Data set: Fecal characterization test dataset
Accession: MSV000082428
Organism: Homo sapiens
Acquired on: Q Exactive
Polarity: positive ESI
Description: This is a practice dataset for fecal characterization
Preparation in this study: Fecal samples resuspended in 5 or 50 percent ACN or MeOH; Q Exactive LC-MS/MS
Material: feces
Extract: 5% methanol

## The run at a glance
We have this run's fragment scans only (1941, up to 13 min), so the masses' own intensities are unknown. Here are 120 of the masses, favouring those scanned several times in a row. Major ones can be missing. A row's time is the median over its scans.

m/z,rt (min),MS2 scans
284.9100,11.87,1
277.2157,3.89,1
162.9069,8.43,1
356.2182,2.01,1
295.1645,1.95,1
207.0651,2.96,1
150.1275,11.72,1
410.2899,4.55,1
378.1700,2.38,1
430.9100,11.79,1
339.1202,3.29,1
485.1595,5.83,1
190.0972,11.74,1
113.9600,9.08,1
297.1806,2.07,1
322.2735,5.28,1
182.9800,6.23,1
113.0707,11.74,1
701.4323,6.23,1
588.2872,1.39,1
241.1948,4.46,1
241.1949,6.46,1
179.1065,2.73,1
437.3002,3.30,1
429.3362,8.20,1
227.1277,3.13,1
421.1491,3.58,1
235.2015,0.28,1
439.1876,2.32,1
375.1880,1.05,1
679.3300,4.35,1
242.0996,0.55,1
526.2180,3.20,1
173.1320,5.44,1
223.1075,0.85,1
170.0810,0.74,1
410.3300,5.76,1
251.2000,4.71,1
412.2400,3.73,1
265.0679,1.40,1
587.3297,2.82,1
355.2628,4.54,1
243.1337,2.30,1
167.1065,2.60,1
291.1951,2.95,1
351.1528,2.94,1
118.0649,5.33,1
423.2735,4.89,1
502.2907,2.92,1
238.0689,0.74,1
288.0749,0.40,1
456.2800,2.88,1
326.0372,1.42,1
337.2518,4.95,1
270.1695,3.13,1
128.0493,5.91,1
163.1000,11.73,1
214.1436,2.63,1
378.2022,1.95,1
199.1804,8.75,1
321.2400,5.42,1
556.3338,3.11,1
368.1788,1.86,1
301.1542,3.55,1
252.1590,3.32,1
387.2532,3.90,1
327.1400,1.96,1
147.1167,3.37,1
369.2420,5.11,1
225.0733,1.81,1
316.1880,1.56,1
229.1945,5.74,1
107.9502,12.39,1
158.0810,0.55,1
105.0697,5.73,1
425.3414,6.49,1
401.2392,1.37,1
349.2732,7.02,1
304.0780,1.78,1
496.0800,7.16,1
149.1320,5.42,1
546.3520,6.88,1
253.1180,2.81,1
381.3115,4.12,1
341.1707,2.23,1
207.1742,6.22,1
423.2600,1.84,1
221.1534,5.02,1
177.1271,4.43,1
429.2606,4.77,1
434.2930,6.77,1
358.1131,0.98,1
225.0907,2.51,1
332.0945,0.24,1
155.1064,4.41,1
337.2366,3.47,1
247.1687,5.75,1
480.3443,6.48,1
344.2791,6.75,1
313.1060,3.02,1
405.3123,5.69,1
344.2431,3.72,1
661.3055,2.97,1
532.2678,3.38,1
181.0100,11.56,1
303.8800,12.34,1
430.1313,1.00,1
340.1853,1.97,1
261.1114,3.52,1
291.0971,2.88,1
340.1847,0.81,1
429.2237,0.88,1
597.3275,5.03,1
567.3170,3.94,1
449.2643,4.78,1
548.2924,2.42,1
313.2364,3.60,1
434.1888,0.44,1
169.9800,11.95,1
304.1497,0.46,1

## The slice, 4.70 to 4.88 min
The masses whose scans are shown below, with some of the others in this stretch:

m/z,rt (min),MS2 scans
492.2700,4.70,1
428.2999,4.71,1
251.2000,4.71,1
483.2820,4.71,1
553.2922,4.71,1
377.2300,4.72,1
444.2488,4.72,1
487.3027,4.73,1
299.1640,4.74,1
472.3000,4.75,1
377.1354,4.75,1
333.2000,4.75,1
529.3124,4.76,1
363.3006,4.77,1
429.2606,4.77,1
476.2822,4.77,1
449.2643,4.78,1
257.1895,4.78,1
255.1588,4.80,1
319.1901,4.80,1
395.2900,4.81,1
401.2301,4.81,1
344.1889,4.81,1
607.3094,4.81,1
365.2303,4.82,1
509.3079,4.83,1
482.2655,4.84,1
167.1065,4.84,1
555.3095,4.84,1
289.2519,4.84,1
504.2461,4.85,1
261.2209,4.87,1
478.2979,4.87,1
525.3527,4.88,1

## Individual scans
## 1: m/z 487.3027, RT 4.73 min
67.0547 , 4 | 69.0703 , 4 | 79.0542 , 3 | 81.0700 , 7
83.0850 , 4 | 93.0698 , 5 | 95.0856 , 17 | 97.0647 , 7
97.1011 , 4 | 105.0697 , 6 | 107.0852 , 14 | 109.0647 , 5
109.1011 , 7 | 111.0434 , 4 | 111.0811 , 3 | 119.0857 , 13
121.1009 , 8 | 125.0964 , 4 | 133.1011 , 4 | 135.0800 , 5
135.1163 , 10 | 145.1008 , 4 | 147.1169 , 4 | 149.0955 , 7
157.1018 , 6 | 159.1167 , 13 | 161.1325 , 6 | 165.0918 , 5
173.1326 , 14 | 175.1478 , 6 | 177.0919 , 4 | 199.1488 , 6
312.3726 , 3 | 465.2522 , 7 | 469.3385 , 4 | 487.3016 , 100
Likely formula C27H44O6 ([M+Na]+, ion C27H44NaO6+). Estimated probability 0.88.
Peaks:
  m/z 487.3016 precursor
  m/z 199.1488 C15H19+
  m/z 177.0919 C11H13O2+
  m/z 175.1478 C13H19+
  m/z 173.1326 C13H17+
  m/z 165.0918 C10H13O2+
  m/z 161.1325 C12H17+
  m/z 159.1167 C12H15+
  m/z 157.1018 C12H13+
  m/z 149.0955 C10H13O+
  m/z 147.1169 C11H15+
  m/z 145.1008 C11H13+
  m/z 135.1163 C10H15+
  m/z 135.0800 C9H11O+
  m/z 133.1011 C10H13+
  m/z 125.0964 C8H13O+
  m/z 121.1009 C9H13+
  m/z 119.0857 C9H11+
  m/z 111.0811 C7H11O+
  m/z 111.0434 C6H7O2+
  m/z 109.1011 C8H13+
  m/z 109.0647 C7H9O+
  m/z 107.0852 C8H11+
  m/z 105.0697 C8H9+
  m/z 97.1011 C7H13+
  m/z 97.0647 C6H9O+
  m/z 95.0856 C7H11+
  m/z 93.0698 C7H9+
  m/z 83.0850 C6H11+
  m/z 81.0700 C6H9+
  m/z 79.0542 C6H7+
  m/z 69.0703 C5H9+
  m/z 67.0547 C5H7+

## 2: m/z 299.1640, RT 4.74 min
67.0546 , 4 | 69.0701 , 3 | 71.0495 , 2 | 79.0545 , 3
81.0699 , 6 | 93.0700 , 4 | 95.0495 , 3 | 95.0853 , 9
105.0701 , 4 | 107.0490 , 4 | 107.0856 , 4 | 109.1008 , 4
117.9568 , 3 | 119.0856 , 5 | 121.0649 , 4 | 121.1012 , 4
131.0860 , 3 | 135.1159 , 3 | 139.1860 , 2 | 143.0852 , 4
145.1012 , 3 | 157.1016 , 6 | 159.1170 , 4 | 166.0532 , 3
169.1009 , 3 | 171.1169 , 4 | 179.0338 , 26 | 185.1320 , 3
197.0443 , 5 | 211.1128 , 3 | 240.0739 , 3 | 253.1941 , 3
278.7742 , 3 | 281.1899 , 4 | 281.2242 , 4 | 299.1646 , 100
Best ion formula, uncertain: C19H23O3+. Estimated probability 0.79.
Peaks:
  m/z 299.1646 precursor
  m/z 185.1320 C14H17+
  m/z 171.1169 C13H15+
  m/z 169.1009 C13H13+
  m/z 159.1170 C12H15+
  m/z 157.1016 C12H13+
  m/z 145.1012 C11H13+
  m/z 143.0852 C11H11+
  m/z 135.1159 C10H15+
  m/z 131.0860 C10H11+
  m/z 121.1012 C9H13+
  m/z 121.0649 C8H9O+
  m/z 119.0856 C9H11+
  m/z 109.1008 C8H13+
  m/z 107.0856 C8H11+
  m/z 107.0490 C7H7O+
  m/z 105.0701 C8H9+
  m/z 95.0853 C7H11+
  m/z 95.0495 C6H7O+
  m/z 93.0700 C7H9+
  m/z 81.0699 C6H9+
  m/z 79.0545 C6H7+
  m/z 71.0495 C4H7O+
  m/z 69.0701 C5H9+
  m/z 67.0546 C5H7+

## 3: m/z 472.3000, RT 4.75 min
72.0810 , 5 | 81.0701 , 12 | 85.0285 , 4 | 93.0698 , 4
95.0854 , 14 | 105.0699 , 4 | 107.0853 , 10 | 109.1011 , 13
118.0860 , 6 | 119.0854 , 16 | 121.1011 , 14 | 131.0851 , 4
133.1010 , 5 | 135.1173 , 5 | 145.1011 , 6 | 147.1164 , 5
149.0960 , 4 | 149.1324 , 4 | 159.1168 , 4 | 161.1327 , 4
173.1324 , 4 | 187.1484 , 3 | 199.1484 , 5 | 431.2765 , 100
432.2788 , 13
Small ions: 147.1164 C11H15+, 145.1011 C11H13+, 121.1011 C9H13+, 119.0854 C9H11+, 118.0860 C5H12NO2+, 109.1011 C8H13+, 107.0853 C8H11+, 95.0854 C7H11+, 81.0701 C6H9+, 72.0810 C4H10N+. Candidate ion formulas, none certain: C23H42N3O7+, score 0.10. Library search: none.

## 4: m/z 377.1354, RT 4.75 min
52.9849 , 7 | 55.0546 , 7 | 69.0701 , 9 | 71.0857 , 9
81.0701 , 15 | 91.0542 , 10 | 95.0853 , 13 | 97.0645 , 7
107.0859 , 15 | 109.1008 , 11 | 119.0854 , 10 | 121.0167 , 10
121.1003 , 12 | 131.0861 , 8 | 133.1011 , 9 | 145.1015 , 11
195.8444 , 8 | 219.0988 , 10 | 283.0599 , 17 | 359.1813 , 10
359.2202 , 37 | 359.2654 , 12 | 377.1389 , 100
Best ion formula, uncertain: C21H22NaO5+. This scan alone may not settle the call. Estimated probability 0.74.
Peaks:
  m/z 377.1389 precursor
  m/z 283.0599 C16H11O5+
  m/z 219.0988 C11H16NaO3+
  m/z 145.1015 C11H13+
  m/z 133.1011 C10H13+
  m/z 131.0861 C10H11+
  m/z 121.1003 C9H13+
  m/z 119.0854 C9H11+
  m/z 109.1008 C8H13+
  m/z 107.0859 C8H11+
  m/z 97.0645 C6H9O+
  m/z 95.0853 C7H11+
  m/z 91.0542 C7H7+
  m/z 81.0701 C6H9+
  m/z 71.0857 C5H11+
  m/z 69.0701 C5H9+
  m/z 55.0546 C4H7+

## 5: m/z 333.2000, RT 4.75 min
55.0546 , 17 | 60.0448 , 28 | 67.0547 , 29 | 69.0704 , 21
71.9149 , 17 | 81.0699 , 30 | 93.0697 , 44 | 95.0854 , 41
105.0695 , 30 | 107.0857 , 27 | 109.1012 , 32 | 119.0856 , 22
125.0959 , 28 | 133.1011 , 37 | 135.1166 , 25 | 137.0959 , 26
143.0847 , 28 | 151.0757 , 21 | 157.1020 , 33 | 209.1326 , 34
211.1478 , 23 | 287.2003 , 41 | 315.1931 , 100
Small ions: 137.0959 C9H13O+, 135.1166 C10H15+, 133.1011 C10H13+, 125.0959 C8H13O+, 119.0856 C9H11+, 109.1012 C8H13+, 107.0857 C8H11+, 105.0695 C8H9+, 95.0854 C7H11+, 93.0697 C7H9+, 81.0699 C6H9+, 69.0704 C5H9+, 67.0547 C5H7+, 60.0448 C2H6NO+, 55.0546 C4H7+. Formula: undetermined. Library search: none.

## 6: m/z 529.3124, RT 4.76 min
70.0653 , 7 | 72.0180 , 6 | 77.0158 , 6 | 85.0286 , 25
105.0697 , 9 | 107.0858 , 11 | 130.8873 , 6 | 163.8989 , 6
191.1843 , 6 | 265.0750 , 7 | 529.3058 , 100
Small ions: 107.0858 C8H11+, 105.0697 C8H9+, 85.0286 C4H5O2+, 70.0653 C4H8N+. Possible markers: 70.0653 (proline immonium). Formula: undetermined. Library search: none.

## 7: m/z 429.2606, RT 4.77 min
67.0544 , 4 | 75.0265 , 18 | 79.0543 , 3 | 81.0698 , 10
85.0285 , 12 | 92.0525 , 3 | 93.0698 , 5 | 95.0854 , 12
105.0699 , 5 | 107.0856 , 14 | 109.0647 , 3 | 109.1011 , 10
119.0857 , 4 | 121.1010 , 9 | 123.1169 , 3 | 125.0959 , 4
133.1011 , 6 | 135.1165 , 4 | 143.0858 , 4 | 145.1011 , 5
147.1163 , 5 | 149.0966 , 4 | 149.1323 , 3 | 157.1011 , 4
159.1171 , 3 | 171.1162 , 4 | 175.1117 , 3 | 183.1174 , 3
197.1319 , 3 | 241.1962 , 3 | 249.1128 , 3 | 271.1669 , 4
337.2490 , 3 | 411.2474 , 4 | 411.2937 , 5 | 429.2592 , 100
Likely formula C24H38O5 ([M+Na]+, ion C24H38NaO5+). Estimated probability 0.95.
Peaks:
  m/z 429.2592 precursor
  m/z 337.2490 C22H34NaO+
  m/z 271.1669 C16H24NaO2+
  m/z 249.1128 C14H17O4+
  m/z 197.1319 C15H17+
  m/z 183.1174 C14H15+
  m/z 175.1117 C12H15O+
  m/z 171.1162 C13H15+
  m/z 159.1171 C12H15+
  m/z 157.1011 C12H13+
  m/z 149.1323 C11H17+
  m/z 149.0966 C10H13O+
  m/z 147.1163 C11H15+
  m/z 145.1011 C11H13+
  m/z 143.0858 C11H11+
  m/z 135.1165 C10H15+
  m/z 133.1011 C10H13+
  m/z 125.0959 C8H13O+
  m/z 123.1169 C9H15+
  m/z 121.1010 C9H13+
  m/z 119.0857 C9H11+
  m/z 109.1011 C8H13+
  m/z 109.0647 C7H9O+
  m/z 107.0856 C8H11+
  m/z 105.0699 C8H9+
  m/z 95.0854 C7H11+
  m/z 93.0698 C7H9+
  m/z 85.0285 C4H5O2+
  m/z 81.0698 C6H9+
  m/z 79.0543 C6H7+
  m/z 67.0544 C5H7+
Ranked candidates for C24H38O5 [M+Na]+:
  3-Dehydrocholic acid, CC(CCC(=O)O)C1CCC2C3C(O)CC4CC(=O)CCC4(C)C3CC(O)C12C, p=24%
  not listed, p=76%

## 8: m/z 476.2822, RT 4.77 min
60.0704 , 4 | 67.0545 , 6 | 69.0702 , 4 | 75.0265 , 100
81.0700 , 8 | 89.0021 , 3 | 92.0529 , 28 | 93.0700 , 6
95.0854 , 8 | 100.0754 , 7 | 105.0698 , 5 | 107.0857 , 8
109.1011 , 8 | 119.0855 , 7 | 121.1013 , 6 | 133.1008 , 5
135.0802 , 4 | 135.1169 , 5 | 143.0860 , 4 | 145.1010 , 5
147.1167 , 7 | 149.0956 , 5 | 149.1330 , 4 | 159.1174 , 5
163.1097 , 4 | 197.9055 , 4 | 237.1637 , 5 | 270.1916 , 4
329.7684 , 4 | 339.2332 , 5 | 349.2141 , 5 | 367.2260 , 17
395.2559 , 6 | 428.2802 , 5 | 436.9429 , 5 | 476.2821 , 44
Likely formula C27H41NO4S ([M+H]+, ion C27H42NO4S+). Estimated probability 0.88.
Peaks:
  m/z 476.2821 precursor
  m/z 428.2802 C26H38NO4+
  m/z 367.2260 C24H31O3+
  m/z 339.2332 C23H31O2+
  m/z 237.1637 C18H21+
  m/z 159.1174 C12H15+
  m/z 149.0956 C10H13O+
  m/z 147.1167 C11H15+
  m/z 145.1010 C11H13+
  m/z 135.1169 C10H15+
  m/z 133.1008 C10H13+
  m/z 121.1013 C9H13+
  m/z 119.0855 C9H11+
  m/z 109.1011 C8H13+
  m/z 107.0857 C8H11+
  m/z 105.0698 C8H9+
  m/z 100.0754 C5H10NO+
  m/z 95.0854 C7H11+
  m/z 93.0700 C7H9+
  m/z 92.0529 C3H10NS+
  m/z 81.0700 C6H9+
  m/z 75.0265 C3H7S+
  m/z 69.0702 C5H9+
  m/z 67.0545 C5H7+
Ranked candidates for C27H41NO4S [M+H]+:
  CSCCNC(=O)CCC(C)C1CCC2C3CC(=O)C4CC(=O)CCC4(C)C3CC(=O)C12C (in silico), p=17%
  CSCCNC(=O)CCC(C)C1CCC2C3C(=O)CC4CC(=O)CCC4(C)C3CC(=O)C12C (in silico), p=6%
  not listed, p=77%

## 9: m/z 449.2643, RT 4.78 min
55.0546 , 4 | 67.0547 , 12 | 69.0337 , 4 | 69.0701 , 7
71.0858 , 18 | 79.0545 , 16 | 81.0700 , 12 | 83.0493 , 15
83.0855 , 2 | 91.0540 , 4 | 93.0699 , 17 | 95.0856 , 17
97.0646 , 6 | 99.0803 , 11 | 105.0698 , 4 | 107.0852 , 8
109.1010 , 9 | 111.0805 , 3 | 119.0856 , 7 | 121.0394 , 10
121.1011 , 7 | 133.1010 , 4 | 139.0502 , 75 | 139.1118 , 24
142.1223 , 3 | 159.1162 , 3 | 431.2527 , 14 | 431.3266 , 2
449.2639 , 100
Candidate ion formulas, none certain: C24H37N2O6+, score 0.89. The first would be C24H36N2O6 as [M+H]+. Under C24H37N2O6+: assigned product ions: 431.2527 C24H35N2O5+, 159.1162 C12H15+, 139.1118 C9H15O+, 139.0502 C6H7N2O2+, 133.1010 C10H13+, 121.1011 C9H13+, 121.0394 C6H5N2O+, 119.0856 C9H11+, 109.1010 C8H13+, 107.0852 C8H11+, 105.0698 C8H9+, 99.0803 C6H11O+, 97.0646 C6H9O+, 95.0856 C7H11+, 93.0699 C7H9+, 91.0540 C7H7+, 83.0493 C5H7O+, 81.0700 C6H9+, 79.0545 C6H7+, 71.0858 C5H11+, 69.0701 C5H9+, 69.0337 C4H5O+, 67.0547 C5H7+, 55.0546 C4H7+. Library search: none.

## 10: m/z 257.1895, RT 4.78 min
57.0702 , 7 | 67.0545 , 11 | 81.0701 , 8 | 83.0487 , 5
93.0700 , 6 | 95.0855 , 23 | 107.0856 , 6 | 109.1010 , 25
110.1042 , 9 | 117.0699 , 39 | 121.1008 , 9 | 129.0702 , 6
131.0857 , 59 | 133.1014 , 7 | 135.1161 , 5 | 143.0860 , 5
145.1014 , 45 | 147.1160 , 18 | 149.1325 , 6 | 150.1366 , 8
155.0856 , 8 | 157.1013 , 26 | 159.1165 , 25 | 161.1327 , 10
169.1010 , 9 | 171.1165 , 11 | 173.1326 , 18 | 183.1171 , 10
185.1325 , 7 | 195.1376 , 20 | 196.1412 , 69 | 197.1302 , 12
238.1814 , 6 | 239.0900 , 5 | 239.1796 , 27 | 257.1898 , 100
Composition C18H25O+; not identified further. Estimated probability 0.98.
Peaks:
  m/z 257.1898 precursor
  m/z 239.1796 C18H23+
  m/z 185.1325 C14H17+
  m/z 183.1171 C14H15+
  m/z 173.1326 C13H17+
  m/z 171.1165 C13H15+
  m/z 169.1010 C13H13+
  m/z 161.1327 C12H17+
  m/z 159.1165 C12H15+
  m/z 157.1013 C12H13+
  m/z 155.0856 C12H11+
  m/z 149.1325 C11H17+
  m/z 147.1160 C11H15+
  m/z 145.1014 C11H13+
  m/z 143.0860 C11H11+
  m/z 135.1161 C10H15+
  m/z 133.1014 C10H13+
  m/z 131.0857 C10H11+
  m/z 129.0702 C10H9+
  m/z 121.1008 C9H13+
  m/z 117.0699 C9H9+
  m/z 109.1010 C8H13+
  m/z 107.0856 C8H11+
  m/z 95.0855 C7H11+
  m/z 93.0700 C7H9+
  m/z 83.0487 C5H7O+
  m/z 81.0701 C6H9+
  m/z 67.0545 C5H7+
  m/z 57.0702 C4H9+

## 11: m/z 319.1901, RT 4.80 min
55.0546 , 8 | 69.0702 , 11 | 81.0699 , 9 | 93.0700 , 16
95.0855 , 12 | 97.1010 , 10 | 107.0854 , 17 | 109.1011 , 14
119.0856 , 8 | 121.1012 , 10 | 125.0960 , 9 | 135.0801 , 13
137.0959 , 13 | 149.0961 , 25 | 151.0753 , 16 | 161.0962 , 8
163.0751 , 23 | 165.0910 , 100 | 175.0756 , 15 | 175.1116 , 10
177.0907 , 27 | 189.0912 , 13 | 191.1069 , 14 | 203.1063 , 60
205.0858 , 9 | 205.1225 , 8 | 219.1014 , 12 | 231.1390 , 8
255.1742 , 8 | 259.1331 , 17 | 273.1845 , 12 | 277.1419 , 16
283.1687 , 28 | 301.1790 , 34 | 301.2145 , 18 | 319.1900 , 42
Composition C19H27O4+; not identified further. Estimated probability 1.00.
Peaks:
  m/z 319.1900 precursor
  m/z 301.1790 C19H25O3+
  m/z 283.1687 C19H23O2+
  m/z 273.1845 C18H25O2+
  m/z 259.1331 C16H19O3+
  m/z 255.1742 C18H23O+
  m/z 219.1014 C13H15O3+
  m/z 205.1225 C13H17O2+
  m/z 205.0858 C12H13O3+
  m/z 203.1063 C13H15O2+
  m/z 191.1069 C12H15O2+
  m/z 189.0912 C12H13O2+
  m/z 177.0907 C11H13O2+
  m/z 175.1116 C12H15O+
  m/z 175.0756 C11H11O2+
  m/z 165.0910 C10H13O2+
  m/z 163.0751 C10H11O2+
  m/z 161.0962 C11H13O+
  m/z 151.0753 C9H11O2+
  m/z 149.0961 C10H13O+
  m/z 137.0959 C9H13O+
  m/z 135.0801 C9H11O+
  m/z 125.0960 C8H13O+
  m/z 121.1012 C9H13+
  m/z 119.0856 C9H11+
  m/z 109.1011 C8H13+
  m/z 107.0854 C8H11+
  m/z 97.1010 C7H13+
  m/z 95.0855 C7H11+
  m/z 93.0700 C7H9+
  m/z 81.0699 C6H9+
  m/z 69.0702 C5H9+
  m/z 55.0546 C4H7+

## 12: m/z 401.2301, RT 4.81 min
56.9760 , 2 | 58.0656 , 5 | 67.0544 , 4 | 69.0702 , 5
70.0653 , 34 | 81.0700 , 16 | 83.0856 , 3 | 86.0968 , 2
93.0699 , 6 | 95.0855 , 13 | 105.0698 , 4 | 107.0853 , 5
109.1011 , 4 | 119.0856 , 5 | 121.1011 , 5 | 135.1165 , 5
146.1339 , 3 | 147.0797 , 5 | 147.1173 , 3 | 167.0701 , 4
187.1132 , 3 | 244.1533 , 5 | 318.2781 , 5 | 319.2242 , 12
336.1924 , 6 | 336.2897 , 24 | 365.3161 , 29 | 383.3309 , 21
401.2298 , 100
Small ions: 147.1173 C11H15+, 135.1165 C10H15+, 121.1011 C9H13+, 119.0856 C9H11+, 109.1011 C8H13+, 107.0853 C8H11+, 105.0698 C8H9+, 95.0855 C7H11+, 93.0699 C7H9+, 86.0968 C5H12N+, 83.0856 C6H11+, 81.0700 C6H9+, 70.0653 C4H8N+, 69.0702 C5H9+, 67.0544 C5H7+, 58.0656 C3H8N+. Possible markers: 70.0653 (proline immonium). Formula: undetermined. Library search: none.

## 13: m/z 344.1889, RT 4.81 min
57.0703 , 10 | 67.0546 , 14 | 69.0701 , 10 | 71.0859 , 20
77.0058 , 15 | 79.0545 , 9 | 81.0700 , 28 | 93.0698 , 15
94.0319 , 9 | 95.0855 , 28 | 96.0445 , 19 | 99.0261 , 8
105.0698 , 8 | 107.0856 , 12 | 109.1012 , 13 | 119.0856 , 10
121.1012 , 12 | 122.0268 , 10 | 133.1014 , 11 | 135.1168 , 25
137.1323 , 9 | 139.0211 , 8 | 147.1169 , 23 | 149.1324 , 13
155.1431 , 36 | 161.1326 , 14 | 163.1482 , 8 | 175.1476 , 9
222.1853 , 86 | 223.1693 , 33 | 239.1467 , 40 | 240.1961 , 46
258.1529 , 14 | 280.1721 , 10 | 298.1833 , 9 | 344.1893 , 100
Likely formula C17H29NO4S ([M+H]+, ion C17H30NO4S+). Estimated probability 0.76.
Peaks:
  m/z 344.1893 precursor
  m/z 298.1833 C16H28NO2S+
  m/z 280.1721 C16H26NOS+
  m/z 258.1529 C13H24NO2S+
  m/z 240.1961 C14H26NO2+
  m/z 239.1467 C14H23OS+
  m/z 223.1693 C14H23O2+
  m/z 222.1853 C14H24NO+
  m/z 175.1476 C13H19+
  m/z 163.1482 C12H19+
  m/z 161.1326 C12H17+
  m/z 155.1431 C10H19O+
  m/z 149.1324 C11H17+
  m/z 147.1169 C11H15+
  m/z 139.0211 C7H7OS+
  m/z 137.1323 C10H17+
  m/z 135.1168 C10H15+
  m/z 133.1014 C10H13+
  m/z 122.0268 C3H8NO2S+
  m/z 121.1012 C9H13+
  m/z 119.0856 C9H11+
  m/z 109.1012 C8H13+
  m/z 107.0856 C8H11+
  m/z 105.0698 C8H9+
  m/z 99.0261 C5H7S+
  m/z 96.0445 C5H6NO+
  m/z 95.0855 C7H11+
  m/z 94.0319 C2H8NOS+
  m/z 93.0698 C7H9+
  m/z 81.0700 C6H9+
  m/z 79.0545 C6H7+
  m/z 77.0058 C2H5OS+
  m/z 71.0859 C5H11+
  m/z 69.0701 C5H9+
  m/z 67.0546 C5H7+
  m/z 57.0703 C4H9+

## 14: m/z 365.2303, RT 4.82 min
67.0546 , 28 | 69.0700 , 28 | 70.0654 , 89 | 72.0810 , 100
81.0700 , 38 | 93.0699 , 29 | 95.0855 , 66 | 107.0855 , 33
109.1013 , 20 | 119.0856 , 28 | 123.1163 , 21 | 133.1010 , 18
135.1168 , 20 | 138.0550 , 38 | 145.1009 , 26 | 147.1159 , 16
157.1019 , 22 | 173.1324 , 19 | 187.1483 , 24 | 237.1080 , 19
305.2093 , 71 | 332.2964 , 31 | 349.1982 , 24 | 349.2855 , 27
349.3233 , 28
Losses from the precursor: C2H4O2 to 305.2093. Small ions: 173.1324 C13H17+, 145.1009 C11H13+, 138.0550 C7H8NO2+, 135.1168 C10H15+, 133.1010 C10H13+, 123.1163 C9H15+, 119.0856 C9H11+, 109.1013 C8H13+, 107.0855 C8H11+, 95.0855 C7H11+, 93.0699 C7H9+, 81.0700 C6H9+, 72.0810 C4H10N+, 70.0654 C4H8N+, 69.0700 C5H9+, 67.0546 C5H7+. Possible markers: 70.0654 (proline immonium). Formula: undetermined. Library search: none.

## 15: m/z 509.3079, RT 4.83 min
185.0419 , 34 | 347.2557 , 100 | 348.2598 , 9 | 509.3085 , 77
Likely formula C26H46O8 ([M+Na]+, ion C26H46NaO8+). Estimated probability 0.98.
Peaks:
  m/z 509.3085 precursor
  m/z 347.2557 C20H36NaO3+
  m/z 185.0419 C6H10NaO5+

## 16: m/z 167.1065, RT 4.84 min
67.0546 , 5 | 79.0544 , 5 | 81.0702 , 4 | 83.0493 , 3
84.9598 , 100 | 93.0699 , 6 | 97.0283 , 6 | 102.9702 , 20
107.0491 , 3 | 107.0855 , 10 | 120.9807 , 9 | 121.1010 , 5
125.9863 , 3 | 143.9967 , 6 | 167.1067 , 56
Best ion formula, uncertain: C10H15O2+. Some main peaks are unassigned, so the spectrum may be mixed.

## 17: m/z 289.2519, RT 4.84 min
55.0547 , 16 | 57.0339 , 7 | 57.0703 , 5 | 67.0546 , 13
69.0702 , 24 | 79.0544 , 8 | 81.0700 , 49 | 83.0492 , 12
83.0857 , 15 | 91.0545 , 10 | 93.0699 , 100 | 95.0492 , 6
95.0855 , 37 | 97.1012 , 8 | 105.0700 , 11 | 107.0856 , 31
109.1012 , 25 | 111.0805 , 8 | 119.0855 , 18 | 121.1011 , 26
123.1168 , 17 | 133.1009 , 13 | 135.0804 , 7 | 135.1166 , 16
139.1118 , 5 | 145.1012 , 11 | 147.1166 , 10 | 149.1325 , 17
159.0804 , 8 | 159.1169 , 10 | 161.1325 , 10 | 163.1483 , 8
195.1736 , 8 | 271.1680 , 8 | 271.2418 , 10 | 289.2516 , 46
Composition C20H33O+; not identified further. Estimated probability 1.00.
Peaks:
  m/z 289.2516 precursor
  m/z 271.2418 C20H31+
  m/z 195.1736 C13H23O+
  m/z 163.1483 C12H19+
  m/z 161.1325 C12H17+
  m/z 159.1169 C12H15+
  m/z 149.1325 C11H17+
  m/z 147.1166 C11H15+
  m/z 145.1012 C11H13+
  m/z 139.1118 C9H15O+
  m/z 135.1166 C10H15+
  m/z 135.0804 C9H11O+
  m/z 133.1009 C10H13+
  m/z 123.1168 C9H15+
  m/z 121.1011 C9H13+
  m/z 119.0855 C9H11+
  m/z 111.0805 C7H11O+
  m/z 109.1012 C8H13+
  m/z 107.0856 C8H11+
  m/z 105.0700 C8H9+
  m/z 97.1012 C7H13+
  m/z 95.0855 C7H11+
  m/z 95.0492 C6H7O+
  m/z 93.0699 C7H9+
  m/z 91.0545 C7H7+
  m/z 83.0857 C6H11+
  m/z 83.0492 C5H7O+
  m/z 81.0700 C6H9+
  m/z 79.0544 C6H7+
  m/z 69.0702 C5H9+
  m/z 67.0546 C5H7+
  m/z 57.0703 C4H9+
  m/z 57.0339 C3H5O+
  m/z 55.0547 C4H7+

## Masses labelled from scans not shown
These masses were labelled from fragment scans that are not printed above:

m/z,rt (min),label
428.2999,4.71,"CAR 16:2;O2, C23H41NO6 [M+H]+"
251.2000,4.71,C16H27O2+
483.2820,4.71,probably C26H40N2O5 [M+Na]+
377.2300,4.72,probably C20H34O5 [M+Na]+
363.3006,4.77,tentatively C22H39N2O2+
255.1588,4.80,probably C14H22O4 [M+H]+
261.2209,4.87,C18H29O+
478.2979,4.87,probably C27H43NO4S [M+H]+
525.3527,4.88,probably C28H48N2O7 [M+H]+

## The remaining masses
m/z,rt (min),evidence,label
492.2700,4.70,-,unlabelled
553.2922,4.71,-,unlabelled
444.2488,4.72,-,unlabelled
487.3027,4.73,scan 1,probably C27H44O6 [M+Na]+
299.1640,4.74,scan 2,tentatively C19H23O3+
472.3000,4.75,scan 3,unlabelled
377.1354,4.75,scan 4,tentatively C21H22NaO5+
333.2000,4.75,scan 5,unlabelled
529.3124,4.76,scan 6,unlabelled
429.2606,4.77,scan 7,probably C24H38O5 [M+Na]+
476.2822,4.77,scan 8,probably C27H41NO4S [M+H]+
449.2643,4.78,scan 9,unlabelled
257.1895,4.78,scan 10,C18H25O+
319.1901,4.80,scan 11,C19H27O4+
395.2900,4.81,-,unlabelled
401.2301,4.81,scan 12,unlabelled
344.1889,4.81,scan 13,probably C17H29NO4S [M+H]+
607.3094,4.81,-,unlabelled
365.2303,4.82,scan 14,unlabelled
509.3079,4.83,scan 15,probably C26H46O8 [M+Na]+
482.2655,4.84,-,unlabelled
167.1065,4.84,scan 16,tentatively C10H15O2+ (the spectrum may be mixed)
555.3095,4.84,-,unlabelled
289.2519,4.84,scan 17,C20H33O+
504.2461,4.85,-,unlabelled